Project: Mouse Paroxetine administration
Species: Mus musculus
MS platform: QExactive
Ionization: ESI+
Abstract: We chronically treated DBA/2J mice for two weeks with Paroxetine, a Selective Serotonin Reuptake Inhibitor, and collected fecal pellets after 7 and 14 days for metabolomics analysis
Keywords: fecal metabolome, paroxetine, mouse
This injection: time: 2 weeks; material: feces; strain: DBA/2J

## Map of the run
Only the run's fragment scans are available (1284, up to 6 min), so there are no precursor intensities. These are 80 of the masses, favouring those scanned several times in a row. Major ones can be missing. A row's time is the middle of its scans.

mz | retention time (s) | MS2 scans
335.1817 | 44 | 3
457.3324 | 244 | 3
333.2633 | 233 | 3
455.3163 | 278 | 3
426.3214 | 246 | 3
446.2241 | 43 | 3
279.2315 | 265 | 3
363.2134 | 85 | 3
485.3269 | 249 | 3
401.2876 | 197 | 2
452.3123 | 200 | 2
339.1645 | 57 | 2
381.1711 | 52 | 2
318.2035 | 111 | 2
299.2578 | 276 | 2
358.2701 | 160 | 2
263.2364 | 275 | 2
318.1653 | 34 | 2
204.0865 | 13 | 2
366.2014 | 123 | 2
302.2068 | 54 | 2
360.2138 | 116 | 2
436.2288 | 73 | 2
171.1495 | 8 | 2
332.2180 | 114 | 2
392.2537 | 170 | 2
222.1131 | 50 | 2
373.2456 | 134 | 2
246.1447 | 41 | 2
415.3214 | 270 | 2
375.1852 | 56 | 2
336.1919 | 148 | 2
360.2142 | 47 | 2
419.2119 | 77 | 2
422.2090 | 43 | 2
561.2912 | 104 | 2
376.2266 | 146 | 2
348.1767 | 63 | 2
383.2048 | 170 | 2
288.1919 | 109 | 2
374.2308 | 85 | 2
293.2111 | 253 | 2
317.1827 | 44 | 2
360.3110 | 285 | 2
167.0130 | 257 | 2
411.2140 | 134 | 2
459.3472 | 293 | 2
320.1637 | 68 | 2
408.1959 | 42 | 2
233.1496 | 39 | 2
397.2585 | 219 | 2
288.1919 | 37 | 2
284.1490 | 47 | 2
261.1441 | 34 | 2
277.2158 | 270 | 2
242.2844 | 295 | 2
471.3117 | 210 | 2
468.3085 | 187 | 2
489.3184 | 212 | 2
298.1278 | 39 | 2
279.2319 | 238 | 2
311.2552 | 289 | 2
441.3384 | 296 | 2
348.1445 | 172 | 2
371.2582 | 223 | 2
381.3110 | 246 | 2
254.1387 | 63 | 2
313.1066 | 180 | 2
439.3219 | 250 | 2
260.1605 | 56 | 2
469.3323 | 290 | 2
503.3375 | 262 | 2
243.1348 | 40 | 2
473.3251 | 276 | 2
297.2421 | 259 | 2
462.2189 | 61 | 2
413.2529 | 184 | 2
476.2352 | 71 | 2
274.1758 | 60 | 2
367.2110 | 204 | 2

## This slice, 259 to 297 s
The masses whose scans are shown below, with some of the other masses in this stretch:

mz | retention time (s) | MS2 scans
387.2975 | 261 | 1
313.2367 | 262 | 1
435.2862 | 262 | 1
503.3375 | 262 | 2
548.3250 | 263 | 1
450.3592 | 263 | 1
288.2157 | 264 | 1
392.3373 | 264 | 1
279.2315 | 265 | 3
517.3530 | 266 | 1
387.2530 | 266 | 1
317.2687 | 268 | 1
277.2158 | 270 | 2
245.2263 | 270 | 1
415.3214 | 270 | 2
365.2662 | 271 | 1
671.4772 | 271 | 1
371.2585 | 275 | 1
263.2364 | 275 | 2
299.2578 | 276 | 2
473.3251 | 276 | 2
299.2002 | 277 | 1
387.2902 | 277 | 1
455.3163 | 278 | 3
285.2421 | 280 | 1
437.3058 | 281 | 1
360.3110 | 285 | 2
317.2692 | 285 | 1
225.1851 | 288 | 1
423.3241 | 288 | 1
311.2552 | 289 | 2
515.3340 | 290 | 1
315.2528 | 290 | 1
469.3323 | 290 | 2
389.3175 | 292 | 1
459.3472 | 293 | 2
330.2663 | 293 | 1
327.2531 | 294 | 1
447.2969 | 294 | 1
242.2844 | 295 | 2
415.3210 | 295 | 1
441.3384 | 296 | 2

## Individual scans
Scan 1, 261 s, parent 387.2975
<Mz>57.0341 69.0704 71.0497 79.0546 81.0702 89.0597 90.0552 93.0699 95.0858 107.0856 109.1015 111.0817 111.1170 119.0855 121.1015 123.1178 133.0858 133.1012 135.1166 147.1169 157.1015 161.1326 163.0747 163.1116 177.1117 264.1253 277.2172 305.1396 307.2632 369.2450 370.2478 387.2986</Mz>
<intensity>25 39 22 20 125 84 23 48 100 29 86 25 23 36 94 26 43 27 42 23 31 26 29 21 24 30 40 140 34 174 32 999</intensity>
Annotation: Best ion formula, uncertain: C22H40N2NaO2+. This ion alone may not settle the call. Confidence 0.67.

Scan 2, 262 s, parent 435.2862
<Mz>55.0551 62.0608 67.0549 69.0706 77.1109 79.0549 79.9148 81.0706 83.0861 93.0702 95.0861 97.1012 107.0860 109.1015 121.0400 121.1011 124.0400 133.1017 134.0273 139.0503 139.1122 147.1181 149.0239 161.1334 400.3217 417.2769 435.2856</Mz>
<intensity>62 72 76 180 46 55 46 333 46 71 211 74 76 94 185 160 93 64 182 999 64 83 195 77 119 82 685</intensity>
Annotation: Fragments: 149.0239 C8H5O3+, 139.0503 C6H7N2O2+, 95.0861 C7H11+, 81.0706 C6H9+. Best ion formula, uncertain: C24H39N2O5+. Confidence 0.59.

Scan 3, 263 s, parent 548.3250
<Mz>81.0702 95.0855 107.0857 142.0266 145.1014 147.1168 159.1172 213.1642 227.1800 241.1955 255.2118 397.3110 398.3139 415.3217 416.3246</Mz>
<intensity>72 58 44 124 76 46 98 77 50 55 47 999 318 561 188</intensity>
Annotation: Ion C27H50NO8S+, likely [M+NH4]+ of C27H46O8S; structure open.

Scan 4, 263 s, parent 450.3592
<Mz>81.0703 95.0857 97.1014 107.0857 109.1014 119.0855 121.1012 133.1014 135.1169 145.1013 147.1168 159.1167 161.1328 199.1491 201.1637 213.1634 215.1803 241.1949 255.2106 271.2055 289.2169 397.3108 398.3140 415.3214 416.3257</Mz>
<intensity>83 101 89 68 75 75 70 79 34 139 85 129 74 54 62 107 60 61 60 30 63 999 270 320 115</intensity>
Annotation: Ion C27H48NO4+, likely [M+NH4]+ of C27H44O4; structure open. Confidence 0.90.
Structure candidates for C27H44O4 [M+NH4]+, most likely first: 3beta,7alpha-Dihydroxy-5-cholestenoate, CC(CCCC(C)C1CCC2C3C(O)C=C4CC(O)CCC4(C)C3CCC12C)C(=O)O: 0.17 | CC(CCCC(C)C1CCC2C3=CCC4CC(O)CCC4(C)C3CC(O)C21C)C(=O)O (in silico): 0.03 | other: 0.80

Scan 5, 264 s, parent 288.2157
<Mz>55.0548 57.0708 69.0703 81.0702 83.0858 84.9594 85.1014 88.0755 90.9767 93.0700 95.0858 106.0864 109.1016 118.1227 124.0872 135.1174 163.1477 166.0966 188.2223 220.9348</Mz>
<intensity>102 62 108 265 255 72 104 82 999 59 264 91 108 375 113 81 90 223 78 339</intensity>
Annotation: Low-mass fragments fit 118.1227 C6H16NO+, 95.0858 C7H11+, 83.0858 C6H11+, 81.0702 C6H9+, 69.0703 C5H9+.

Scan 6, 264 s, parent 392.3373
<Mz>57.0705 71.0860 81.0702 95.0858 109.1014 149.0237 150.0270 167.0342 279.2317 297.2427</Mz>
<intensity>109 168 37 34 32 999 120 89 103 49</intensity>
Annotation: Low-mass fragments fit 71.0860 C5H11+, 57.0705 C4H9+.

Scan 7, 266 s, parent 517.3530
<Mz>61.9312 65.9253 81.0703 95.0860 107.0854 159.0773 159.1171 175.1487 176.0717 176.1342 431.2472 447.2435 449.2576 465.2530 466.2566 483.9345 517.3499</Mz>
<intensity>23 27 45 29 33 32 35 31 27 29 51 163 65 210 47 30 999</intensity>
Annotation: Best ion formula, uncertain: C31H49O6+. A better scan would help confirm this.

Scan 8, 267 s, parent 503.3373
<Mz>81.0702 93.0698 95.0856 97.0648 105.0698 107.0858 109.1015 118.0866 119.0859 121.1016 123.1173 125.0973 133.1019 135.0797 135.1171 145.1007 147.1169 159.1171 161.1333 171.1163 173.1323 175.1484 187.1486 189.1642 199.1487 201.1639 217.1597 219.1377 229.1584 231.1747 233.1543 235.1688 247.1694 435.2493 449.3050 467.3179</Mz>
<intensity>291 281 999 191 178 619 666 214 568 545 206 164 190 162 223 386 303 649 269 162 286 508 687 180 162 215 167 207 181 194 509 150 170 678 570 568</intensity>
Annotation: Ion C30H47O6+, likely [M+H]+ of C30H46O6; structure open. Confidence 0.81.

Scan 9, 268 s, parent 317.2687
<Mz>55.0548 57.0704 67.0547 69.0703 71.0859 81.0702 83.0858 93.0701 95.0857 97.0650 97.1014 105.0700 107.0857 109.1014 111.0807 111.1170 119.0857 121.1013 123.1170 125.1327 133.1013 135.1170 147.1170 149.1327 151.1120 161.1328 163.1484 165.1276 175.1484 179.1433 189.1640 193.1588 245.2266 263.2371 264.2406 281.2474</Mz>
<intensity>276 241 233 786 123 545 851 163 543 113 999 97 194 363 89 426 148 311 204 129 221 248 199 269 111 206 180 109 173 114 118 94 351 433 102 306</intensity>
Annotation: Likely 9,10-Dihydroxystearic acid, CCCCCCCCC(O)C(O)CCCCCCCC(=O)O or a close isomer (C18H36O4, [M+H]+). Confidence 0.84.

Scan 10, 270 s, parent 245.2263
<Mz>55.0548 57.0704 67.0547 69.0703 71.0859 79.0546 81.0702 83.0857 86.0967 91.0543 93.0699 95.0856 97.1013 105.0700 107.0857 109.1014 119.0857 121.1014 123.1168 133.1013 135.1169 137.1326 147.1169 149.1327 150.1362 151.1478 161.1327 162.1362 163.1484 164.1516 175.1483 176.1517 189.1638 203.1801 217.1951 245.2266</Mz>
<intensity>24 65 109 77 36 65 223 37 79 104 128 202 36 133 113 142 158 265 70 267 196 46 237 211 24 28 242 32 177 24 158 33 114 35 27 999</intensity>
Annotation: Assigned ions: 133.1013 C10H13+, 121.1014 C9H13+. The ion is best explained as C18H29+.

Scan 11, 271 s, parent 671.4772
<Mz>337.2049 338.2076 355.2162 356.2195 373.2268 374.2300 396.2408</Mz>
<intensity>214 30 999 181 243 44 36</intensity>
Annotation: Formula candidates: C36H68N2O7P+ 0.10.

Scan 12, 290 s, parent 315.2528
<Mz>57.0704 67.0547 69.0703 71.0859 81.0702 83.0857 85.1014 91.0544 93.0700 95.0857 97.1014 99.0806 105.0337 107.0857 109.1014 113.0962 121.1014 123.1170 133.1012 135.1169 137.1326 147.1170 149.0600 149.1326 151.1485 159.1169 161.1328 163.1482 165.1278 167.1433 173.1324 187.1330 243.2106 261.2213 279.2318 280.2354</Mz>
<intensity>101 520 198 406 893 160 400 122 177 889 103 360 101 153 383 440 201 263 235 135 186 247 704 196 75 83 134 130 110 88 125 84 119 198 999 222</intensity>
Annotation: Tentatively the lipid FA 18:1;O2 (C18H34O4, [M+H]+). Confidence 0.50.

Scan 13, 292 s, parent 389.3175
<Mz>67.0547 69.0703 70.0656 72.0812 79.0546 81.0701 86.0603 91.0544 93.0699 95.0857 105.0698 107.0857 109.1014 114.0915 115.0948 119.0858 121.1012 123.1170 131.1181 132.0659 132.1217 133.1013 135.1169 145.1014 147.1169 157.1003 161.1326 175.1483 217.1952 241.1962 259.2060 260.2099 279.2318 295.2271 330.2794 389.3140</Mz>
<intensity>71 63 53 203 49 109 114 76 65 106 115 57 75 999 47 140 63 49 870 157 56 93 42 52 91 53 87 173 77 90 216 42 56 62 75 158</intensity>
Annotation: Formula candidates: C24H41N2O2+ 0.17. Low-mass fragments fit 132.0659 C5H10NO3+, 119.0858 C9H11+, 105.0698 C8H9+, 86.0603 C4H8NO+, 72.0812 C4H10N+.

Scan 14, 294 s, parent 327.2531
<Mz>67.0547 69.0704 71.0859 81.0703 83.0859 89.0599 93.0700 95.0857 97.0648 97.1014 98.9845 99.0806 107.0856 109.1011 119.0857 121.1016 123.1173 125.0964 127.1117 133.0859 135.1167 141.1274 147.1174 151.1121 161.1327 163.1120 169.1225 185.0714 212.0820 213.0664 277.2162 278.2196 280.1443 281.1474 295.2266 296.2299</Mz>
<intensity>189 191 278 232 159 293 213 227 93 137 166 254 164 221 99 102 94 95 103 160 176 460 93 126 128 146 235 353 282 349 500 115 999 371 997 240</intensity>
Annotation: Assigned product ions: 295.2266 C18H31O3+, 277.2162 C18H29O2+, 141.1274 C9H17O+, 71.0859 C5H11+. Ion C19H35O4+, likely [M+H]+ of C19H34O4; structure open. Confidence 0.99.

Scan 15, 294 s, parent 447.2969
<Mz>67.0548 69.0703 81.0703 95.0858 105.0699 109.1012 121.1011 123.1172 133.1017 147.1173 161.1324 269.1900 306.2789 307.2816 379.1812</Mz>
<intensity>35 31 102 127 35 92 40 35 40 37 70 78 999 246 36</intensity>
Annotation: Formula candidates: C24H39N4O4+ 0.09. Losses from the precursor: C2H8NO4P to 306.2789. Low-mass fragments fit 161.1324 C12H17+, 109.1012 C8H13+, 95.0858 C7H11+, 81.0703 C6H9+.

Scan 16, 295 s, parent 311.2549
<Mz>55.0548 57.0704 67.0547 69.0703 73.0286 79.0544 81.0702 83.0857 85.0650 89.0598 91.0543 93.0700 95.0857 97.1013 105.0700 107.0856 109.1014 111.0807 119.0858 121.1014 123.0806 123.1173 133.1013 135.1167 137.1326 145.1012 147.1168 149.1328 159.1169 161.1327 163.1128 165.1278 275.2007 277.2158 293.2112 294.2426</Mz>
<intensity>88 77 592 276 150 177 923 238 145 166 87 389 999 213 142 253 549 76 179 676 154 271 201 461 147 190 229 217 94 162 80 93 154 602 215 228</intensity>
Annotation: Low-mass fragments fit 109.1014 C8H13+, 95.0857 C7H11+, 93.0700 C7H9+, 81.0702 C6H9+, 67.0547 C5H7+.

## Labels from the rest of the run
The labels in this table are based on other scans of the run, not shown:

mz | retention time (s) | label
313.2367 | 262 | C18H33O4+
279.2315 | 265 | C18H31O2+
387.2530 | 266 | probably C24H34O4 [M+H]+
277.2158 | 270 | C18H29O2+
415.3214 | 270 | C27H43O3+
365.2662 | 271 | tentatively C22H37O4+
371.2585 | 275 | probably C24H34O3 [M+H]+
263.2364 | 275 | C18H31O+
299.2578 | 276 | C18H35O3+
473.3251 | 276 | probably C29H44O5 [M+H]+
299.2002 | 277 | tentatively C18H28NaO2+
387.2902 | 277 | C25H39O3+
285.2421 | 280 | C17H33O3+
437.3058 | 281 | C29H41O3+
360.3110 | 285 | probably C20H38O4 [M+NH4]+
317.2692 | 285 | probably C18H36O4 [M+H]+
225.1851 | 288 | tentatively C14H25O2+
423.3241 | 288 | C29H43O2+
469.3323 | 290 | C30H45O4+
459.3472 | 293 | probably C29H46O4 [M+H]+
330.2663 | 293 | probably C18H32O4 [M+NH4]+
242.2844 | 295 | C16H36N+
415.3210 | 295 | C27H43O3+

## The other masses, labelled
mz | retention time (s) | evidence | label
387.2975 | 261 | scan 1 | tentatively C22H40N2NaO2+
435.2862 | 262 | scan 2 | tentatively C24H39N2O5+
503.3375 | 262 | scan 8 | probably C30H46O6 [M+H]+
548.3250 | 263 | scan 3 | probably C27H46O8S [M+NH4]+
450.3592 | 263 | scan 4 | probably C27H44O4 [M+NH4]+
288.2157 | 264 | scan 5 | unlabelled
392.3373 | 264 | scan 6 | unlabelled
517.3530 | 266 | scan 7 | tentatively C31H49O6+
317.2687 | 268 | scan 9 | likely 9,10-Dihydroxystearic acid or an isomer, C18H36O4 [M+H]+
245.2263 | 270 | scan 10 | C18H29+
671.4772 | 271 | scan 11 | unlabelled
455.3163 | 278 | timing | probably [M+H-H2O]+ of the molecule that gives 473.3251 (C29H44O5)
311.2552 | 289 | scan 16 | unlabelled
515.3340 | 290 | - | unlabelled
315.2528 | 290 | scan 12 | tentatively FA 18:1;O2, C18H34O4 [M+H]+
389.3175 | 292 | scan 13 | unlabelled
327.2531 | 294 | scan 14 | probably C19H34O4 [M+H]+
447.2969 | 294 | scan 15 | unlabelled
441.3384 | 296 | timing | probably [M+H-H2O]+ of the molecule that gives 459.3472 (C29H46O4)

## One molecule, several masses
- At 276 s, 2 masses probably come from one molecule, C29H44O5: 473.3251 [M+H]+ and 455.3163 [M+H-H2O]+.
- At 293 s, 2 masses probably come from one molecule, C29H46O4: 459.3472 [M+H]+ and 441.3384 [M+H-H2O]+.